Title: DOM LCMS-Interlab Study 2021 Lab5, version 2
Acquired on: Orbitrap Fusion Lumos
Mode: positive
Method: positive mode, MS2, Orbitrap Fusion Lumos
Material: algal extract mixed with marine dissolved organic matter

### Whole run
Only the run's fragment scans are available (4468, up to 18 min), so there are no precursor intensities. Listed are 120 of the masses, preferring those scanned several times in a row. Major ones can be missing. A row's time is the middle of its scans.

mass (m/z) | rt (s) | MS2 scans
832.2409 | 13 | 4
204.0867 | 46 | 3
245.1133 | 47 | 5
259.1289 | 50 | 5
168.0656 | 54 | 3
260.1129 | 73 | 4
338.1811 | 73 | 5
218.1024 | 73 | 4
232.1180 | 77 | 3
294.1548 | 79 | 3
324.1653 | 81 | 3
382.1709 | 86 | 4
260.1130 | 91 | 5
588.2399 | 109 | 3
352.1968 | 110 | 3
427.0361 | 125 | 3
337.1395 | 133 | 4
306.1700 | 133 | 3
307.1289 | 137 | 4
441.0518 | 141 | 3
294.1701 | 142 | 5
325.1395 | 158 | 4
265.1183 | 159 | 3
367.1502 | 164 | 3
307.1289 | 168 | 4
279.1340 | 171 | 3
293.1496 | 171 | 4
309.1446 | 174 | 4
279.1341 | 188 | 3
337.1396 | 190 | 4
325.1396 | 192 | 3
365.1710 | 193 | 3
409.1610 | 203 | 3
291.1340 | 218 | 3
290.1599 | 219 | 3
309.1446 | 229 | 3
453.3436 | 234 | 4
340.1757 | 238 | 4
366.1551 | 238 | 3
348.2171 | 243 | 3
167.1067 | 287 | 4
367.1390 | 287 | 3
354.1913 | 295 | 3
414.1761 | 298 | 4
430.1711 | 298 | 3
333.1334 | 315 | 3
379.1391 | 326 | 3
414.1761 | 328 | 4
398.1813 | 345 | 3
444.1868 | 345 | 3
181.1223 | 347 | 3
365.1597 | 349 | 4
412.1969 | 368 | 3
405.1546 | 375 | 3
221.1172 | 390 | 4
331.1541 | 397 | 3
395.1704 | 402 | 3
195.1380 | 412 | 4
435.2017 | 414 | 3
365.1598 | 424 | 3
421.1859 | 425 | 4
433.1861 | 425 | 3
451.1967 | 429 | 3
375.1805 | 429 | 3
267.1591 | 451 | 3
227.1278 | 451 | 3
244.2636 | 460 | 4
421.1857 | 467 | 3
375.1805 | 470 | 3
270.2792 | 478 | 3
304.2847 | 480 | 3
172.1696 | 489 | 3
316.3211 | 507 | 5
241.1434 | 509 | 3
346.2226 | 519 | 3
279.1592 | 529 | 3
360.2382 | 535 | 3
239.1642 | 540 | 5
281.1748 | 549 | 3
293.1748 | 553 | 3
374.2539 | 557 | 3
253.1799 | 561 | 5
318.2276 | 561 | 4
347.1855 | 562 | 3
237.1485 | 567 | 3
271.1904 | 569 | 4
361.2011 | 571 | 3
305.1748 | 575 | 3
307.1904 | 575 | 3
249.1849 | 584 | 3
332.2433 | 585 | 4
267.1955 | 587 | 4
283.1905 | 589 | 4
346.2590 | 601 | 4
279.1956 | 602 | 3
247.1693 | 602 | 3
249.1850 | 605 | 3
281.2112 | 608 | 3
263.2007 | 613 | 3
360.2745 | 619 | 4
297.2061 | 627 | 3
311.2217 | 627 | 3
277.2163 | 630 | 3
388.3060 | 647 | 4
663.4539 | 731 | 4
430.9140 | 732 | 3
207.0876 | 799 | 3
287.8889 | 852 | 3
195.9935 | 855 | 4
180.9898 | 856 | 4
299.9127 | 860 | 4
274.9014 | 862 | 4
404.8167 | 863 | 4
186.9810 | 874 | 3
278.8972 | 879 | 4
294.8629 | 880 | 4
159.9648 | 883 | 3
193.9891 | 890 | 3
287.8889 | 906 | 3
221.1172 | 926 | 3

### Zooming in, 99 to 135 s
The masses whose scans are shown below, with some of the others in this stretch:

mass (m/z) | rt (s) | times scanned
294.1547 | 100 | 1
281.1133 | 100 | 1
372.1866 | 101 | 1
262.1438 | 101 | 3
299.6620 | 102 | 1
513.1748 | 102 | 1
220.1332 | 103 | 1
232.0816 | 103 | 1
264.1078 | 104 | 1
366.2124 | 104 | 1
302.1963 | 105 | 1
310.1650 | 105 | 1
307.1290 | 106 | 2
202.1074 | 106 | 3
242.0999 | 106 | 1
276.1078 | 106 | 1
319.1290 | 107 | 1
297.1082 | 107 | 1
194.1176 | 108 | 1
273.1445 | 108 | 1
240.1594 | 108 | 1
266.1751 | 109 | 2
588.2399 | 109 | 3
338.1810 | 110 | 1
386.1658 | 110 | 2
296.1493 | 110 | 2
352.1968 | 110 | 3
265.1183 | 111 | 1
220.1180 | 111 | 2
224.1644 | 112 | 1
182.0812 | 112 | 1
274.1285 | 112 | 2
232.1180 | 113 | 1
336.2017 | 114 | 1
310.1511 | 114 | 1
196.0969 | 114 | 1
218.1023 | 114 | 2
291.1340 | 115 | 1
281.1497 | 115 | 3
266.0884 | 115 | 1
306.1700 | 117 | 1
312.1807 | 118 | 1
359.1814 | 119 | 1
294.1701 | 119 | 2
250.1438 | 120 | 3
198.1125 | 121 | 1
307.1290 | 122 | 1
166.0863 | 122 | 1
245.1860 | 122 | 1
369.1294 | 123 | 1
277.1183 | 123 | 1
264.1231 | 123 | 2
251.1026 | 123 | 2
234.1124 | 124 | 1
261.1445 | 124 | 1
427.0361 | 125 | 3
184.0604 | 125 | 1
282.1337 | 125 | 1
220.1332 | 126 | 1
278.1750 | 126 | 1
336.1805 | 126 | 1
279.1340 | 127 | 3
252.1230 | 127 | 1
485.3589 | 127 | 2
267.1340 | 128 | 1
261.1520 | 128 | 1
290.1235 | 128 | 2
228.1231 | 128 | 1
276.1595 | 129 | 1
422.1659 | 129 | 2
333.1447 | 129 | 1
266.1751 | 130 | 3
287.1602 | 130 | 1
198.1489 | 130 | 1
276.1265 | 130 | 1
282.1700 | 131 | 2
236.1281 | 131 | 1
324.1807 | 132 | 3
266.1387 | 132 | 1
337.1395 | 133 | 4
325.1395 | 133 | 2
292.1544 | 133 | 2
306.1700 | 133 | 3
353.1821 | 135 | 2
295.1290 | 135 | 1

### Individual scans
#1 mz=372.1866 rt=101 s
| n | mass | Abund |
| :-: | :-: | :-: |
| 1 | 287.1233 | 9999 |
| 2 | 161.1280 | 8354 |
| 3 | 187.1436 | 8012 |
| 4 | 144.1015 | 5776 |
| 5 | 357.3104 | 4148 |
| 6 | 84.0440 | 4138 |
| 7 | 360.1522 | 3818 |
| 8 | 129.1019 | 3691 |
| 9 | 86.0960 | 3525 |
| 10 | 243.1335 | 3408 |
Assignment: Small ions: 161.1280 C7H17N2O2+, 144.1015 C7H14NO2+, 129.1019 C6H13N2O+, 86.0960 C5H12N+, 84.0440 C4H6NO+. Possible markers: 86.0960 (leucine or isoleucine immonium), 84.0440 (glutamate or glutamine fragment).

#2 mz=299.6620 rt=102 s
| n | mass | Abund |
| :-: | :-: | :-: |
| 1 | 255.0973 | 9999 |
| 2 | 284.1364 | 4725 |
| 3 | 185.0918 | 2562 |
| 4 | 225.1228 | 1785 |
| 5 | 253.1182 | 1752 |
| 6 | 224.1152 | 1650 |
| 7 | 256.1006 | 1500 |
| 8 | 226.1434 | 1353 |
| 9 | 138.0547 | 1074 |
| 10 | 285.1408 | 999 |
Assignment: No annotation.

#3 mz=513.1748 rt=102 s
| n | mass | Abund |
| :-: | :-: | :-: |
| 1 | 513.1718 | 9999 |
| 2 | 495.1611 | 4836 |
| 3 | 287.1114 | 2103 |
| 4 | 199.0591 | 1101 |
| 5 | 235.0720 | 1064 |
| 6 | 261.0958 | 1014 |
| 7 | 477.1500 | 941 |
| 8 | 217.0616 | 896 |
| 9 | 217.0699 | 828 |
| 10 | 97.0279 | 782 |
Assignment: Small ions: 97.0279 C5H5O2+. Candidate ion formulas, none certain: C22H34KO11+, score 0.23.

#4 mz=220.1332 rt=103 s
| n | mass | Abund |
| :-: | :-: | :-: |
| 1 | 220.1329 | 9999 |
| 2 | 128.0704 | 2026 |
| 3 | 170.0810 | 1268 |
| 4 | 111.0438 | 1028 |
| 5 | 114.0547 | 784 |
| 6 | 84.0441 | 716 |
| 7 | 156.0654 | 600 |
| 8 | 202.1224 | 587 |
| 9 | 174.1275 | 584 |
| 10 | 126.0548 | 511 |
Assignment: Ion C13H18NO2+, likely [M+H]+ of C13H17NO2; structure open. (p = 0.75).
Peak formulas, by exact mass:
  m/z 220.1329 precursor
  m/z 202.1224 C13H16NO+ (loss of H2O)
  m/z 174.1275 C12H16N+ (loss of CH2O2)
  m/z 128.0704 C6H10NO2+ (loss of C7H8)
  m/z 126.0548 C6H8NO2+ (loss of C7H10)
  m/z 114.0547 C5H8NO2+ (loss of C8H10)
  m/z 111.0438 C6H7O2+ (loss of C7H11N)
  m/z 84.0441 C4H6NO+ (loss of C9H12O)

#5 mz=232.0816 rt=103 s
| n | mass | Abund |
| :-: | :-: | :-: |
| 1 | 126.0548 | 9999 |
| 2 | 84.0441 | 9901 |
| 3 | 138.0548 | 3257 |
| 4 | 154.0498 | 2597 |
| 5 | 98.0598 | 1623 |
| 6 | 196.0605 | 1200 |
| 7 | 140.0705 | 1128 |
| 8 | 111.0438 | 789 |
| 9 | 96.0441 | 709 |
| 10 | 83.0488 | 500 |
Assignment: Composition C9H14NO6+; not identified further. (p = 1.00).
Peak formulas, by exact mass:
  m/z 196.0605 C9H10NO4+ (loss of 2 H2O)
  m/z 154.0498 C7H8NO3+ (loss of C2H6O3)
  m/z 140.0705 C7H10NO2+ (loss of C2H4O4)
  m/z 138.0548 C7H8NO2+ (loss of C2H6O4)
  m/z 126.0548 C6H8NO2+ (loss of C3H6O4)
  m/z 111.0438 C6H7O2+ (loss of C3H7NO4)
  m/z 98.0598 C5H8NO+ (loss of C4H6O5)
  m/z 96.0441 C5H6NO+ (loss of C4H8O5)
  m/z 84.0441 C4H6NO+ (loss of C5H8O5)
  m/z 83.0488 C5H7O+ (loss of C4H7NO5)

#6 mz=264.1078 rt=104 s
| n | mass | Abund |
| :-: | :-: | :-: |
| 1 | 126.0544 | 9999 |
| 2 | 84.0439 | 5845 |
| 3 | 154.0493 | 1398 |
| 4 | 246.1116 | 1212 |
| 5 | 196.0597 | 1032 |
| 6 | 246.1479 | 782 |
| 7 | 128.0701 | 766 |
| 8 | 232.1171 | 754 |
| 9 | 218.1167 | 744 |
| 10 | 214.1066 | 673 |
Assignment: Ion C10H18NO7+, likely [M+H]+ of C10H17NO7; structure open. (p = 0.87).
Peak formulas, by exact mass:
  m/z 196.0597 C9H10NO4+
  m/z 154.0493 C7H8NO3+
  m/z 128.0701 C6H10NO2+ (loss of C4H8O5)
  m/z 126.0544 C6H8NO2+ (loss of C4H10O5)
  m/z 84.0439 C4H6NO+ (loss of C6H12O6)

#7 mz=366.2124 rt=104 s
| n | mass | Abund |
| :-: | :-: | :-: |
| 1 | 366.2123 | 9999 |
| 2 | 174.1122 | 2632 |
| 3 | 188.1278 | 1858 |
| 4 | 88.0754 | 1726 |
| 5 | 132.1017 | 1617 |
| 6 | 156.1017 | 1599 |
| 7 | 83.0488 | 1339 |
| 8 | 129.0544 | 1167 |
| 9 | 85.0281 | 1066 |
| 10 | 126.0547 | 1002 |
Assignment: Ion C16H32NO8+, likely [M+H]+ of C16H31NO8; structure open. (p = 0.86).
Peak formulas, by exact mass:
  m/z 366.2123 precursor
  m/z 188.1278 C9H18NO3+ (loss of C7H14O5)
  m/z 174.1122 C8H16NO3+ (loss of C8H16O5)
  m/z 156.1017 C8H14NO2+
  m/z 132.1017 C6H14NO2+
  m/z 129.0544 C6H9O3+
  m/z 126.0547 C6H8NO2+
  m/z 88.0754 C4H10NO+
  m/z 85.0281 C4H5O2+
  m/z 83.0488 C5H7O+

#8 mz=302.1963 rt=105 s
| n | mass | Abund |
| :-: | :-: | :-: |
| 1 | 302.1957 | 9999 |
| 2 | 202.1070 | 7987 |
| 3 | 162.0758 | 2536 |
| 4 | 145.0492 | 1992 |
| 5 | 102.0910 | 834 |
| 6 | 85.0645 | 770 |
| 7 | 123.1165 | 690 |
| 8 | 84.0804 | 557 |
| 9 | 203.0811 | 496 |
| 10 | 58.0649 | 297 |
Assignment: Likely CC1(C)CC(O)CC(C)(C)N1CCOC(=O)CCC(=O)O (C15H27NO5, [M+H]+). (p = 0.72).
Peak formulas, by exact mass:
  m/z 302.1957 precursor
  m/z 202.1070 C9H16NO4+ (loss of C6H12O)
  m/z 162.0758 C6H12NO4+ (loss of C9H16O)
  m/z 145.0492 C6H9O4+ (*CCOC(=O)CCC(=O)O)
  m/z 123.1165 C9H15+ (loss of C6H13NO5)
  m/z 102.0910 C5H12NO+
  m/z 85.0645 C5H9O+
  m/z 84.0804 C5H10N+ tetrahydropyridinium (piperidine type)
Candidates for C15H27NO5 [M+H]+, with the chance of each:
  CC1(C)CC(O)CC(C)(C)N1CCOC(=O)CCC(=O)O 0.72
  not listed 0.28

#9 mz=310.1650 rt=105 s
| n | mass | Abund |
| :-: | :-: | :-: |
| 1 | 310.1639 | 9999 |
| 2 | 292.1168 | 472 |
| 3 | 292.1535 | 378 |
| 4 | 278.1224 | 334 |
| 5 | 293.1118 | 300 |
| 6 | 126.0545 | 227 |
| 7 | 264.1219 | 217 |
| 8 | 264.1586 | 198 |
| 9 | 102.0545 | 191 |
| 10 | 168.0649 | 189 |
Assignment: Tentative composition C16H24NO5+. (p = 0.77).
Peak formulas, by exact mass:
  m/z 310.1639 precursor
  m/z 292.1535 C16H22NO4+ (loss of H2O)
  m/z 264.1586 C15H22NO3+ (loss of CH2O2)
  m/z 264.1219 C14H18NO4+ (loss of C2H6O)
  m/z 168.0649 C8H10NO3+ (loss of C8H14O2)
  m/z 126.0545 C6H8NO2+ (loss of C10H16O3)
  m/z 102.0545 C4H8NO2+

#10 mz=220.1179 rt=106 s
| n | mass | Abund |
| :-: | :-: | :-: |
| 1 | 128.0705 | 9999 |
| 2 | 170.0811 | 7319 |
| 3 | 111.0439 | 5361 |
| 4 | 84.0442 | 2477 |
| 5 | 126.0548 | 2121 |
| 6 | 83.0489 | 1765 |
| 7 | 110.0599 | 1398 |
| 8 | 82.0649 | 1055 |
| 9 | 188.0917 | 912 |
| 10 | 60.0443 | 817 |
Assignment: Composition C9H18NO5+; not identified further. (p = 1.00).
Peak formulas, by exact mass:
  m/z 188.0917 C8H14NO4+ (loss of CH4O)
  m/z 170.0811 C8H12NO3+
  m/z 128.0705 C6H10NO2+ (loss of C3H8O3)
  m/z 126.0548 C6H8NO2+
  m/z 111.0439 C6H7O2+
  m/z 110.0599 C6H8NO+
  m/z 84.0442 C4H6NO+ (loss of C5H12O4)
  m/z 83.0489 C5H7O+ (loss of C4H11NO4)
  m/z 82.0649 C5H8N+ (loss of C4H10O5)
  m/z 60.0443 C2H6NO+ (loss of C7H12O4)

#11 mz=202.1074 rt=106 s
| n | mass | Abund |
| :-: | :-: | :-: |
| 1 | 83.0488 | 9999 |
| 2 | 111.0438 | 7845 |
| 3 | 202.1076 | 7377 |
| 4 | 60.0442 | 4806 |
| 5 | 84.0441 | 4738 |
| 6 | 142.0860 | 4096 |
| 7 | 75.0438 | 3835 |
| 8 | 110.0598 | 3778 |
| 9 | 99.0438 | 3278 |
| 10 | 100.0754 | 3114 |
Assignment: Composition C9H16NO4+; not identified further. (p = 1.00).
Peak formulas, by exact mass:
  m/z 202.1076 precursor
  m/z 142.0860 C7H12NO2+ (loss of C2H4O2)
  m/z 111.0438 C6H7O2+ (loss of C3H9NO2)
  m/z 110.0598 C6H8NO+ (loss of C3H8O3)
  m/z 100.0754 C5H10NO+ (loss of C4H6O3)
  m/z 99.0438 C5H7O2+ (loss of C4H9NO2)
  m/z 84.0441 C4H6NO+ (loss of C5H10O3)
  m/z 83.0488 C5H7O+ (loss of C4H9NO3)
  m/z 75.0438 C3H7O2+ (loss of C6H9NO2)
  m/z 60.0442 C2H6NO+ (loss of C7H10O3)

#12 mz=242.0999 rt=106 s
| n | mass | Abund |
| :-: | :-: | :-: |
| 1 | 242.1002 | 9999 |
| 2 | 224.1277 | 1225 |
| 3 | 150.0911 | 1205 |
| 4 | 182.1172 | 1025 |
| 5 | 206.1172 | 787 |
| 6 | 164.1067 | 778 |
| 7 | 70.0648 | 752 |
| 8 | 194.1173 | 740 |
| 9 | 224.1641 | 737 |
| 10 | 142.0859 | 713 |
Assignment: Ion C9H17NNaO5+, likely [M+Na]+ of C9H17NO5; structure open. This ion alone may not settle the call. (p = 0.93).
Peak formulas, by exact mass:
  m/z 242.1002 precursor
  m/z 150.0911 C9H12NO+
  m/z 142.0859 C7H12NO2+ (loss of C2H5NaO3)
  m/z 70.0648 C4H8N+ (loss of C5H9NaO5)

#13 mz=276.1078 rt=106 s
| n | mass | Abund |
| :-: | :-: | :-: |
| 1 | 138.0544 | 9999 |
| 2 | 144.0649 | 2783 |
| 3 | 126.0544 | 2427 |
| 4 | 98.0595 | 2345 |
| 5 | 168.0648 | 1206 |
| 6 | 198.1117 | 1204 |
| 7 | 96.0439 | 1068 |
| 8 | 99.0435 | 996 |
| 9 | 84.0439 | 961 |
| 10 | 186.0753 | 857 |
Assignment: Composition C11H18NO7+; not identified further. (p = 1.00).
Peak formulas, by exact mass:
  m/z 198.1117 C10H16NO3+ (loss of CH2O4)
  m/z 186.0753 C8H12NO4+ (loss of C3H6O3)
  m/z 168.0648 C8H10NO3+ (loss of C3H8O4)
  m/z 144.0649 C6H10NO3+ (loss of C5H8O4)
  m/z 138.0544 C7H8NO2+ (loss of C4H10O5)
  m/z 126.0544 C6H8NO2+ (loss of C5H10O5)
  m/z 99.0435 C5H7O2+ (loss of C6H11NO5)
  m/z 98.0595 C5H8NO+ (loss of C6H10O6)
  m/z 96.0439 C5H6NO+ (loss of C6H12O6)
  m/z 84.0439 C4H6NO+ (loss of C7H12O6)

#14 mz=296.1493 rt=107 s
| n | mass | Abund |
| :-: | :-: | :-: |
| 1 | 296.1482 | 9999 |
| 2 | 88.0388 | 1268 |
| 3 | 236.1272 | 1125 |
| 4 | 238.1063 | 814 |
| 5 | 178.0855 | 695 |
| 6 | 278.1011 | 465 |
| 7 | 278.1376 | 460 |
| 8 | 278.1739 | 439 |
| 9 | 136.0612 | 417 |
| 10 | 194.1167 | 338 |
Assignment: Composition C15H22NO5+; not identified further. (p = 0.98).
Peak formulas, by exact mass:
  m/z 296.1482 precursor
  m/z 278.1376 C15H20NO4+ (loss of H2O)
  m/z 238.1063 C12H16NO4+ (loss of C3H6O)
  m/z 236.1272 C13H18NO3+ (loss of C2H4O2)
  m/z 194.1167 C11H16NO2+ (loss of C4H6O3)
  m/z 178.0855 C10H12NO2+ (loss of C5H10O3)
  m/z 88.0388 C3H6NO2+

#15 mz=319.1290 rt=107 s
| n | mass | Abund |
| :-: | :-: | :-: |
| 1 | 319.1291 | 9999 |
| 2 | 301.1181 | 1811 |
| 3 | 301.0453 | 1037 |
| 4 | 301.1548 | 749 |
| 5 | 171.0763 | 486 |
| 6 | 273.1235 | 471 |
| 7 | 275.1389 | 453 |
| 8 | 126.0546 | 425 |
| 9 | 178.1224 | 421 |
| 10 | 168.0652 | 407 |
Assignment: Ion C16H19N2O5+, likely [M+H]+ of C16H18N2O5; structure open. This scan alone may not settle the call. (p = 0.76).
Peak formulas, by exact mass:
  m/z 319.1291 precursor
  m/z 301.1181 C16H17N2O4+ (loss of H2O)
  m/z 275.1389 C15H19N2O3+ (loss of CO2)
  m/z 273.1235 C15H17N2O3+ (loss of CH2O2)
  m/z 178.1224 C11H16NO+ (loss of C5H3NO4)
  m/z 171.0763 C7H11N2O3+ (loss of C9H8O2)
  m/z 168.0652 C8H10NO3+ (loss of C8H9NO2)
  m/z 126.0546 C6H8NO2+ (loss of C10H11NO3)

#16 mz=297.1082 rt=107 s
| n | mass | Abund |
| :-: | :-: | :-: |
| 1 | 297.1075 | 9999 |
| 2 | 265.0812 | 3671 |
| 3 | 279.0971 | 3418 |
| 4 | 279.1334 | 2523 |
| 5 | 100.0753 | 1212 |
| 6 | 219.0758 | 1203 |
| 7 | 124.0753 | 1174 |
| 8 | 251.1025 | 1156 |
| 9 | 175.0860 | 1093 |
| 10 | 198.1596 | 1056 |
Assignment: Ion C13H17N2O6+, likely [M+H]+ of C13H16N2O6; structure open. (p = 0.84).
Peak formulas, by exact mass:
  m/z 297.1075 precursor
  m/z 279.0971 C13H15N2O5+ (loss of H2O)
  m/z 265.0812 C12H13N2O5+ (loss of CH4O)
  m/z 251.1025 C12H15N2O4+ (loss of CH2O2)
  m/z 219.0758 C11H11N2O3+ (loss of C2H6O3)
  m/z 175.0860 C10H11N2O+ (loss of C3H6O5)
  m/z 124.0753 C7H10NO+ (loss of C6H7NO5)
  m/z 100.0753 C5H10NO+ (loss of C8H7NO5)

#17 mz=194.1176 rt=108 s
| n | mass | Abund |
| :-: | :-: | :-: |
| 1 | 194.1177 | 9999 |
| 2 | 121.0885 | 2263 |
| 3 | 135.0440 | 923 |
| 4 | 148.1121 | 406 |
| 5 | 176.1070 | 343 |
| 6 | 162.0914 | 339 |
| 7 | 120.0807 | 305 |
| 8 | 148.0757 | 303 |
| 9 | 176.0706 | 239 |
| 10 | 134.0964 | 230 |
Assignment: Composition C11H16NO2+; not identified further. (p = 1.00).
Peak formulas, by exact mass:
  m/z 194.1177 precursor
  m/z 176.1070 C11H14NO+ (loss of H2O)
  m/z 162.0914 C10H12NO+ (loss of CH4O)
  m/z 148.1121 C10H14N+ (loss of CH2O2)
  m/z 148.0757 C9H10NO+ (loss of C2H6O)
  m/z 135.0440 C8H7O2+ (loss of C3H9N)
  m/z 134.0964 C9H12N+ (loss of C2H4O2)
  m/z 121.0885 C8H11N+•
  m/z 120.0807 C8H10N+ (loss of C3H6O2)

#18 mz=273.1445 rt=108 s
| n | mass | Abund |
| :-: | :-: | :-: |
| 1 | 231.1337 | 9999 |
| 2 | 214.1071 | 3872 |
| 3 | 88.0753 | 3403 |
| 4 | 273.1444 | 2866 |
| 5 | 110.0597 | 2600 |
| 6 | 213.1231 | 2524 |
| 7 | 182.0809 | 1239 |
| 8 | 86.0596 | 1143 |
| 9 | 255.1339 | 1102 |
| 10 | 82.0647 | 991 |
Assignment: Composition C12H21N2O5+; not identified further. (p = 0.99).
Peak formulas, by exact mass:
  m/z 273.1444 precursor
  m/z 255.1339 C12H19N2O4+ (loss of H2O)
  m/z 231.1337 C10H19N2O4+ (loss of C2H2O)
  m/z 214.1071 C10H16NO4+ (loss of C2H5NO)
  m/z 213.1231 C10H17N2O3+ (loss of C2H4O2)
  m/z 182.0809 C9H12NO3+ (loss of C3H9NO2)
  m/z 110.0597 C6H8NO+ (loss of C6H13NO4)
  m/z 88.0753 C4H10NO+ (loss of C8H11NO4)
  m/z 86.0596 C4H8NO+ (loss of C8H13NO4)
  m/z 82.0647 C5H8N+ (loss of C7H13NO5)

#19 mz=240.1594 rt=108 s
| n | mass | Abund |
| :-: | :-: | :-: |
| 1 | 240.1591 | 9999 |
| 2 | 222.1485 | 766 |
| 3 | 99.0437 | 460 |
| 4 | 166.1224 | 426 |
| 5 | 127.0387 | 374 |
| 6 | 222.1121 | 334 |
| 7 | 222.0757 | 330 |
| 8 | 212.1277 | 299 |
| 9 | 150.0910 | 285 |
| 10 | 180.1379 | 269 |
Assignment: Composition C13H22NO3+; not identified further. (p = 0.98).
Peak formulas, by exact mass:
  m/z 240.1591 precursor
  m/z 222.1485 C13H20NO2+ (loss of H2O)
  m/z 212.1277 C11H18NO3+ (loss of C2H4)
  m/z 180.1379 C11H18NO+ (loss of C2H4O2)
  m/z 166.1224 C10H16NO+ (loss of C3H6O2)
  m/z 150.0910 C9H12NO+ (loss of C4H10O2)
  m/z 127.0387 C6H7O3+ (loss of C7H15N)
  m/z 99.0437 C5H7O2+ (loss of C8H15NO)

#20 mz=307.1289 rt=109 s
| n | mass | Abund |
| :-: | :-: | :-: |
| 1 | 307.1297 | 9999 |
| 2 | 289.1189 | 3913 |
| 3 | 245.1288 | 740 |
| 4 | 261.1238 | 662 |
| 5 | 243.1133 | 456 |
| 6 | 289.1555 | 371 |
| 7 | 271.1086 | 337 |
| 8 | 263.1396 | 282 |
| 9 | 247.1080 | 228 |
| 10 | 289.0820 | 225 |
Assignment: Composition C15H19N2O5+; not identified further.

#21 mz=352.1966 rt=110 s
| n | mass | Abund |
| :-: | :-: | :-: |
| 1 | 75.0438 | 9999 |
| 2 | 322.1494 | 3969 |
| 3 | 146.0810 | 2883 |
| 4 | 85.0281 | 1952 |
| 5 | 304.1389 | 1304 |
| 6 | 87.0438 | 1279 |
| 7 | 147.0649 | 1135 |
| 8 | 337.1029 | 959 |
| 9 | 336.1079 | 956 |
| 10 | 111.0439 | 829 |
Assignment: Tentative composition C15H30NO8+. (p = 0.72).
Peak formulas, by exact mass:
  m/z 322.1494 C13H24NO8+ (loss of C2H6)
  m/z 304.1389 C13H22NO7+
  m/z 147.0649 C6H11O4+
  m/z 111.0439 C6H7O2+
  m/z 87.0438 C4H7O2+
  m/z 85.0281 C4H5O2+
  m/z 75.0438 C3H7O2+

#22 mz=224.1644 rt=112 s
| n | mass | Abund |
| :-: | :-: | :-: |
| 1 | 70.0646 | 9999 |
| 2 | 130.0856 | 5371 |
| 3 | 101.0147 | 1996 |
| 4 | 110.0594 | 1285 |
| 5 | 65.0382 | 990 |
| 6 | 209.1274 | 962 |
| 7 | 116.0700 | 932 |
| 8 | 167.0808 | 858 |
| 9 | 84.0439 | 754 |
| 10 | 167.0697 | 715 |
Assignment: Tentative composition C13H22NO2+. The call may need more than this one scan. (p = 0.70).
Peak formulas, by exact mass:
  m/z 130.0856 C6H12NO2+ (loss of C7H10)
  m/z 116.0700 C5H10NO2+ (loss of C8H12)
  m/z 110.0594 C6H8NO+ (loss of C7H14O)
  m/z 84.0439 C4H6NO+ (loss of C9H16O)
  m/z 70.0646 C4H8N+ (loss of C9H14O2)
  m/z 65.0382 C5H5+ (loss of C8H17NO2)

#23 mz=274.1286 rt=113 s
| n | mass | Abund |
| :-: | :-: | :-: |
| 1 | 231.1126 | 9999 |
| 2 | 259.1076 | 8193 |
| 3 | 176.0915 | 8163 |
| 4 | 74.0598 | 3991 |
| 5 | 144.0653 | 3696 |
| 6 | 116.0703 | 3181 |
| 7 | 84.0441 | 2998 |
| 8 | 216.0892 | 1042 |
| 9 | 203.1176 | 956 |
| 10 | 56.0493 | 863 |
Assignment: Tentative composition C12H20NO6+. (p = 0.56).
Peak formulas, by exact mass:
  m/z 176.0915 C7H14NO4+ (loss of C5H6O2)
  m/z 144.0653 C6H10NO3+ (loss of C6H10O3)
  m/z 116.0703 C5H10NO2+ (loss of C7H10O4)
  m/z 84.0441 C4H6NO+ (loss of C8H14O5)
  m/z 74.0598 C3H8NO+
  m/z 56.0493 C3H6N+

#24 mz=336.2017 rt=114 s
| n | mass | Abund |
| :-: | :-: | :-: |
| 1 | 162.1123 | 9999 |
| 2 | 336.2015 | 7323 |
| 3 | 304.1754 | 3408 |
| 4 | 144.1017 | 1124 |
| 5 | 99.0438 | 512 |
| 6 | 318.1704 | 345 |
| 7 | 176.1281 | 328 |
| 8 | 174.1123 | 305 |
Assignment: Ion C15H30NO7+, likely [M+H]+ of C15H29NO7; structure open. (p = 0.72).
Peak formulas, by exact mass:
  m/z 336.2015 precursor
  m/z 304.1754 C14H26NO6+ (loss of CH4O)
  m/z 162.1123 C7H16NO3+ (loss of C8H14O4)
  m/z 144.1017 C7H14NO2+ (loss of C8H16O5)
  m/z 99.0438 C5H7O2+

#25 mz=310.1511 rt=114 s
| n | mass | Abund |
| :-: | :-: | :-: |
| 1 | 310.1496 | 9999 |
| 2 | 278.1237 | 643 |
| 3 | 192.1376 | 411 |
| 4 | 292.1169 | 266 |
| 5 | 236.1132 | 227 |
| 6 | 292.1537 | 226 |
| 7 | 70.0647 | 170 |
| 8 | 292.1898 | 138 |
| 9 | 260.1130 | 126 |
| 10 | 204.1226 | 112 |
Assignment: Reads as metal adduct ion. (p = 0.56)

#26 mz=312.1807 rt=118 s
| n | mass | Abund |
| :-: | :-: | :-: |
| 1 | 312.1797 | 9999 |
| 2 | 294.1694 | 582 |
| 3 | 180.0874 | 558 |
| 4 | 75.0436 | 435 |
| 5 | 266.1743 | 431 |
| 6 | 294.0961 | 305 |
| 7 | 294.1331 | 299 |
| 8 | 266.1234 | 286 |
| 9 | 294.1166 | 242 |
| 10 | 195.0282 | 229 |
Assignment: Tentative composition C16H26NO5+. (p = 0.56).
Peak formulas, by exact mass:
  m/z 312.1797 precursor
  m/z 294.1694 C16H24NO4+ (loss of H2O)
  m/z 266.1743 C15H24NO3+ (loss of CH2O2)
  m/z 75.0436 C3H7O2+

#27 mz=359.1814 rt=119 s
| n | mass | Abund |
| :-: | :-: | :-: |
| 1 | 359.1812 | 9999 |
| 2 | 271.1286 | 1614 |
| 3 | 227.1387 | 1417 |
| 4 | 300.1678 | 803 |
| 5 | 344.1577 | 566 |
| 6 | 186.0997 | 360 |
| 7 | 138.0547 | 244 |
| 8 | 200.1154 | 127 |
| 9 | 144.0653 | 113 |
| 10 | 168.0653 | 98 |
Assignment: Ion C16H27N2O7+, likely [M+H]+ of C16H26N2O7; structure open. (p = 0.73).
Peak formulas, by exact mass:
  m/z 359.1812 precursor
  m/z 344.1577 C15H24N2O7+•
  m/z 300.1678 C14H24N2O5+•
  m/z 271.1286 C12H19N2O5+ (loss of C4H8O2)
  m/z 227.1387 C11H19N2O3+ (loss of C5H8O4)
  m/z 168.0653 C8H10NO3+ (loss of C8H17NO4)
  m/z 144.0653 C6H10NO3+
  m/z 138.0547 C7H8NO2+

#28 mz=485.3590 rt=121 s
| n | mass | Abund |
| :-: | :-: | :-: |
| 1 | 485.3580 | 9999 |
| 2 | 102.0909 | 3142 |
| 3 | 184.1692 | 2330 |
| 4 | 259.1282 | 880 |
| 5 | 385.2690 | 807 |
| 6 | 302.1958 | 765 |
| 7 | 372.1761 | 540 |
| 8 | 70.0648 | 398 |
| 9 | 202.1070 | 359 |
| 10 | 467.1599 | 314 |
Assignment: Tentative composition C26H49N2O6+. (p = 0.57).
Peak formulas, by exact mass:
  m/z 485.3580 precursor
  m/z 385.2690 C20H37N2O5+ (loss of C6H12O)
  m/z 302.1958 C15H28NO5+ (loss of C11H21NO)
  m/z 259.1282 C11H19N2O5+
  m/z 202.1070 C9H16NO4+
  m/z 184.1692 C11H22NO+
  m/z 102.0909 C5H12NO+
  m/z 70.0648 C4H8N+
Candidates for C26H48N2O6 [M+H]+, with the chance of each:
  CC1(C)CC(OC(=O)CCC(=O)OC2CC(C)(C)N(CCO)C(C)(C)C2)CC(C)(C)N1CCO 0.20
  CCON1C(C)(C)CC(OC(=O)CCC(=O)OC2CC(C)(C)N(OCC)C(C)(C)C2)CC1(C)C 0.07
  CC(O)N1C(C)(C)CC(OC(=O)CCC(=O)OC2CC(C)(C)N(C(C)O)C(C)(C)C2)CC1(C)C 0.05
  not listed 0.68

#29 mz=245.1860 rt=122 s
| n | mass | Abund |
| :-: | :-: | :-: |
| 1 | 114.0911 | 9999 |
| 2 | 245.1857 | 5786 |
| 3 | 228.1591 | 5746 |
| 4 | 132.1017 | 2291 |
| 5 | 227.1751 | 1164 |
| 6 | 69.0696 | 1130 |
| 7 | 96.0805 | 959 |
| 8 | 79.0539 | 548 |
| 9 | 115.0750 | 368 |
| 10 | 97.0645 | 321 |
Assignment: Likely N-(6-aminohexanoyl)-6-aminohexanoic acid, NCCCCCC(=O)NCCCCCC(=O)O (C12H24N2O3, [M+H]+). (p = 0.74).
Peak formulas, by exact mass:
  m/z 245.1857 precursor
  m/z 228.1591 C12H22NO3+ (loss of NH3)
  m/z 227.1751 C12H23N2O2+ (loss of H2O)
  m/z 132.1017 C6H14NO2+ (*NCCCCCC(=O)O)
  m/z 114.0911 C6H12NO+ (*C(=O)CCCCCN)
  m/z 96.0805 C6H10N+ (loss of C6H15NO3)
  m/z 79.0539 C6H7+
  m/z 69.0696 C5H9+ (loss of C7H16N2O3)
Candidates for C12H24N2O3 [M+H]+, with the chance of each:
  N-(6-aminohexanoyl)-6-aminohexanoic acid, NCCCCCC(=O)NCCCCCC(=O)O 0.74
  not listed 0.26

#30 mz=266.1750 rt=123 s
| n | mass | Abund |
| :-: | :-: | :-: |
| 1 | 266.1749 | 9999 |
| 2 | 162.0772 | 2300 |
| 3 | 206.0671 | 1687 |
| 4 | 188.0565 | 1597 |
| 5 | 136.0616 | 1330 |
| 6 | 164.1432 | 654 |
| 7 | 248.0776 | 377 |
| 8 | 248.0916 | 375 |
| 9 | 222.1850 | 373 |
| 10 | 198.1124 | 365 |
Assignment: Composition C15H24NO3+; not identified further. This scan alone may not settle the call.

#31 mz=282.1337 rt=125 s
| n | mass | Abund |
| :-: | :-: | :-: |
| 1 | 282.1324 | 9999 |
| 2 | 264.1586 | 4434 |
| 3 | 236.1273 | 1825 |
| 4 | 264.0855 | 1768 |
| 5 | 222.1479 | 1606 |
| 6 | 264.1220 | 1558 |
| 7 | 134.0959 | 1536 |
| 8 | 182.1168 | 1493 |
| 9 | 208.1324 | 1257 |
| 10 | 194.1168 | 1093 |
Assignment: Ion C14H20NO5+, likely [M+H]+ of C14H19NO5; structure open. (p = 0.85).
Peak formulas, by exact mass:
  m/z 282.1324 precursor
  m/z 264.1220 C14H18NO4+ (loss of H2O)
  m/z 236.1273 C13H18NO3+ (loss of CH2O2)
  m/z 208.1324 C12H18NO2+ (loss of C2H2O3)
  m/z 194.1168 C11H16NO2+ (loss of C3H4O3)
  m/z 182.1168 C10H16NO2+ (loss of C4H4O3)
  m/z 134.0959 C9H12N+ (loss of C5H8O5)

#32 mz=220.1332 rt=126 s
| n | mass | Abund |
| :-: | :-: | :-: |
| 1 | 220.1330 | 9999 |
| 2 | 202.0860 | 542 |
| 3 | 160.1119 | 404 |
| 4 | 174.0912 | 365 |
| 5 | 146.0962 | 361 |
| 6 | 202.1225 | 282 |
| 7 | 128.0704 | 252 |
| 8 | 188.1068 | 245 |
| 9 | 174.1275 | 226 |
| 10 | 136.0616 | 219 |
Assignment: Ion C13H18NO2+, likely [M+H]+ of C13H17NO2; structure open. (p = 0.79).
Peak formulas, by exact mass:
  m/z 220.1330 precursor
  m/z 202.1225 C13H16NO+ (loss of H2O)
  m/z 188.1068 C12H14NO+ (loss of CH4O)
  m/z 174.1275 C12H16N+ (loss of CH2O2)
  m/z 174.0912 C11H12NO+ (loss of C2H6O)
  m/z 160.1119 C11H14N+ (loss of C2H4O2)
  m/z 146.0962 C10H12N+ (loss of C3H6O2)
  m/z 128.0704 C6H10NO2+ (loss of C7H8)

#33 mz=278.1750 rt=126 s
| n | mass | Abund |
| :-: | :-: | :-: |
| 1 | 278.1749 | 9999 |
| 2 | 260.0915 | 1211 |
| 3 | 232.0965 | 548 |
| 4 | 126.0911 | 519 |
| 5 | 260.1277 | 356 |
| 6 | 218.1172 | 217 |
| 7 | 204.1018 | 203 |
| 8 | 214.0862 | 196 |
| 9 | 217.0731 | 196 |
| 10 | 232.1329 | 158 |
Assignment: Tentative composition C16H24NO3+.

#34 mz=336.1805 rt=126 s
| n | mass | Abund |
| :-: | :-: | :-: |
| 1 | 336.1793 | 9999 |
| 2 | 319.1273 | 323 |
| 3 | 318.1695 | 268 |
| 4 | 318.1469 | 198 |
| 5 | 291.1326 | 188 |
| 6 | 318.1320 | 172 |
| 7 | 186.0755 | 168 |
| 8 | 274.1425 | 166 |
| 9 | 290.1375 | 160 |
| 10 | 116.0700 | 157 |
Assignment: Ion C18H26NO5+, likely [M+H]+ of C18H25NO5; structure open. (p = 0.81).
Peak formulas, by exact mass:
  m/z 336.1793 precursor
  m/z 318.1695 C18H24NO4+ (loss of H2O)
  m/z 290.1375 C16H20NO4+ (loss of C2H6O)
  m/z 274.1425 C16H20NO3+ (loss of C2H6O2)
  m/z 186.0755 C8H12NO4+ (loss of C10H14O)
  m/z 116.0700 C5H10NO2+

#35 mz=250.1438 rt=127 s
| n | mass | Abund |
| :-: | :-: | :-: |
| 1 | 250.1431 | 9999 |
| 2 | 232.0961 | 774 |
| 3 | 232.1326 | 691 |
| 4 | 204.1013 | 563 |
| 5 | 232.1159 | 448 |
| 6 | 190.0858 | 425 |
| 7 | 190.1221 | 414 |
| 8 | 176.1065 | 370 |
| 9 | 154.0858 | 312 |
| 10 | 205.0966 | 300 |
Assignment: Composition C14H20NO3+; not identified further. (p = 1.00).
Peak formulas, by exact mass:
  m/z 250.1431 precursor
  m/z 232.1326 C14H18NO2+ (loss of H2O)
  m/z 204.1013 C12H14NO2+ (loss of C2H6O)
  m/z 190.1221 C12H16NO+ (loss of C2H4O2)
  m/z 190.0858 C11H12NO2+ (loss of C3H8O)
  m/z 176.1065 C11H14NO+ (loss of C3H6O2)
  m/z 154.0858 C8H12NO2+ (loss of C6H8O)

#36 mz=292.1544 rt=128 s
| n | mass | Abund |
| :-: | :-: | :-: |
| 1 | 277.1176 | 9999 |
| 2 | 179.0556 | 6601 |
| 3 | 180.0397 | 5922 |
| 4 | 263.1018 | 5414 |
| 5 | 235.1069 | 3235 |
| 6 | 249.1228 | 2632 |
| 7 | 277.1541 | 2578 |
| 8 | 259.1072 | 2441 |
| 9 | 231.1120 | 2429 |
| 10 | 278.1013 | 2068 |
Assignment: Composition C16H22NO4+; not identified further. This scan alone may not settle the call. Some main peaks are unassigned, so the spectrum may be mixed.

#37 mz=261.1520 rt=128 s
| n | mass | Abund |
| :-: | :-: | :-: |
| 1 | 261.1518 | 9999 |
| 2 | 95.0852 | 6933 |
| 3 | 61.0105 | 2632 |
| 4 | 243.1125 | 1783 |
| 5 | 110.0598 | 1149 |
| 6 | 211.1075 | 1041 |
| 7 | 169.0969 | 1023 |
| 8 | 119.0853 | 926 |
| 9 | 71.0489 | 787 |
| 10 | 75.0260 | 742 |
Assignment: Small ions: 95.0852 C7H11+, 71.0489 C4H7O+. Candidate ion formulas, none certain: C13H25O3S+, score 0.30.

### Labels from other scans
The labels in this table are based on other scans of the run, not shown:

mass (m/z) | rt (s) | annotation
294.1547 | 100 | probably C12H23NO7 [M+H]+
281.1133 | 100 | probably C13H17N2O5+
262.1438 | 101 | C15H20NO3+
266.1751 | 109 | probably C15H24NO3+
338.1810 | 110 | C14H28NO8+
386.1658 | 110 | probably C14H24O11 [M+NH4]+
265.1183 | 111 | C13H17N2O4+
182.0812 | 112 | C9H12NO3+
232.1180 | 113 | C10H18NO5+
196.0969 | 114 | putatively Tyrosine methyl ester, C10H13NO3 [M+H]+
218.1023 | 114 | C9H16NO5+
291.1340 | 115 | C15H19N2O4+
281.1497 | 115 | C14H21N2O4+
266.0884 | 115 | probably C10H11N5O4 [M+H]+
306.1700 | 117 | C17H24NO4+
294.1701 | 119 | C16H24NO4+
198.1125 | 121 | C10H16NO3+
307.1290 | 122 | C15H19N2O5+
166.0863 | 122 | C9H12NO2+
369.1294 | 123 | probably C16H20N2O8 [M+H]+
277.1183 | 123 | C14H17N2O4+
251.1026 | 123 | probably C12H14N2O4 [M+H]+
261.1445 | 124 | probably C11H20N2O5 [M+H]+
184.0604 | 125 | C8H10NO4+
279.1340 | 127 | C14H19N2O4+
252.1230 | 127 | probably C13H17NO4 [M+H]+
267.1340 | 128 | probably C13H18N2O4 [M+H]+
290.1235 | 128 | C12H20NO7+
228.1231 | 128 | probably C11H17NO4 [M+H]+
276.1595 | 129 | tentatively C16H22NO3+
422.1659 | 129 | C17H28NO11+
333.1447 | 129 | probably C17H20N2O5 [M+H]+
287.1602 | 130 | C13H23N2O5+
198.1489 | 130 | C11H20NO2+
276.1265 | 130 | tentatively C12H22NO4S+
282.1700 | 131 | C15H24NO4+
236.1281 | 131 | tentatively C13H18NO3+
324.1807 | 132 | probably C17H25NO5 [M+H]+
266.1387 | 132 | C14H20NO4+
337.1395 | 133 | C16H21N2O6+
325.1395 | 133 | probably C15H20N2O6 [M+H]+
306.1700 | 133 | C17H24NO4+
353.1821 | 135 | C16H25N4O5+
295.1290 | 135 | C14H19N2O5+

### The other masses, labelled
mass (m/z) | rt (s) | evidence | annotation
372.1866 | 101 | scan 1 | unknown
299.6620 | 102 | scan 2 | unknown
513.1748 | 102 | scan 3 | unknown
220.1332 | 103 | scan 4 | probably C13H17NO2 [M+H]+
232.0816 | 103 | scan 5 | C9H14NO6+
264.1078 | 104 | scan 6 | probably C10H17NO7 [M+H]+
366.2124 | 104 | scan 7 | probably C16H31NO8 [M+H]+
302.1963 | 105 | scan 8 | likely CC1(C)CC(O)CC(C)(C)N1CCOC(=O)CCC(=O)O, C15H27NO5 [M+H]+, usually a lab contaminant
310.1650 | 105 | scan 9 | tentatively C16H24NO5+
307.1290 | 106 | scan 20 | probably C15H19N2O5+
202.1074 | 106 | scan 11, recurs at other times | C9H16NO4+ (perhaps background, or a peak's tail)
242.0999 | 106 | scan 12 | probably C9H17NO5 [M+Na]+
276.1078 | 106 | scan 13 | C11H18NO7+
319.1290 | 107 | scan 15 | probably C16H18N2O5 [M+H]+
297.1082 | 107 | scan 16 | probably C13H16N2O6 [M+H]+
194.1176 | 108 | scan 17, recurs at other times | C11H16NO2+ (perhaps background, or a peak's tail)
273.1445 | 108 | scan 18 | C12H21N2O5+
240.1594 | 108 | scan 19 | C13H22NO3+
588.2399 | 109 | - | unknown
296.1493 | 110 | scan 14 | C15H22NO5+
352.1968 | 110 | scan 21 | tentatively C15H30NO8+
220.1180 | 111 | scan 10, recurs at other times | C9H18NO5+ (perhaps background, or a peak's tail)
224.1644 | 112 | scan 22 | tentatively C13H22NO2+
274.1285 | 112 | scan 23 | tentatively C12H20NO6+
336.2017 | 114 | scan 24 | probably C15H29NO7 [M+H]+
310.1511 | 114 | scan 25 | probably a metal adduct ion
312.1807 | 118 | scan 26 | tentatively C16H26NO5+
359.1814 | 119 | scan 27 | probably C16H26N2O7 [M+H]+
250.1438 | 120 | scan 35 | C14H20NO3+
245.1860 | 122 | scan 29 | likely N-(6-aminohexanoyl)-6-aminohexanoic acid, C12H24N2O3 [M+H]+, usually a lab contaminant
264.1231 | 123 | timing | probably [M+H-H2O]+ of the molecule that gives 282.1337 (C14H19NO5)
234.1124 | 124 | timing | probably [M+H-H2O]+ of the molecule that gives 252.1230 (C13H17NO4)
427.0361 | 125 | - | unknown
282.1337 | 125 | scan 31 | probably C14H19NO5 [M+H]+
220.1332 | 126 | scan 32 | probably C13H17NO2 [M+H]+
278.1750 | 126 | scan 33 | tentatively C16H24NO3+
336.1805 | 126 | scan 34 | probably C18H25NO5 [M+H]+
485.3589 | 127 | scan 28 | tentatively C26H49N2O6+
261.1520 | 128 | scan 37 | unknown
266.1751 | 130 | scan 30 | probably C15H24NO3+
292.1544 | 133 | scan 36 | probably C16H22NO4+ (the spectrum may be mixed)

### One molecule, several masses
- At 125 s, 2 masses probably come from one molecule, C14H19NO5: 282.1337 [M+H]+ and 264.1231 [M+H-H2O]+.
- At 127 s, 2 masses probably come from one molecule, C13H17NO4: 252.1230 [M+H]+ and 234.1124 [M+H-H2O]+.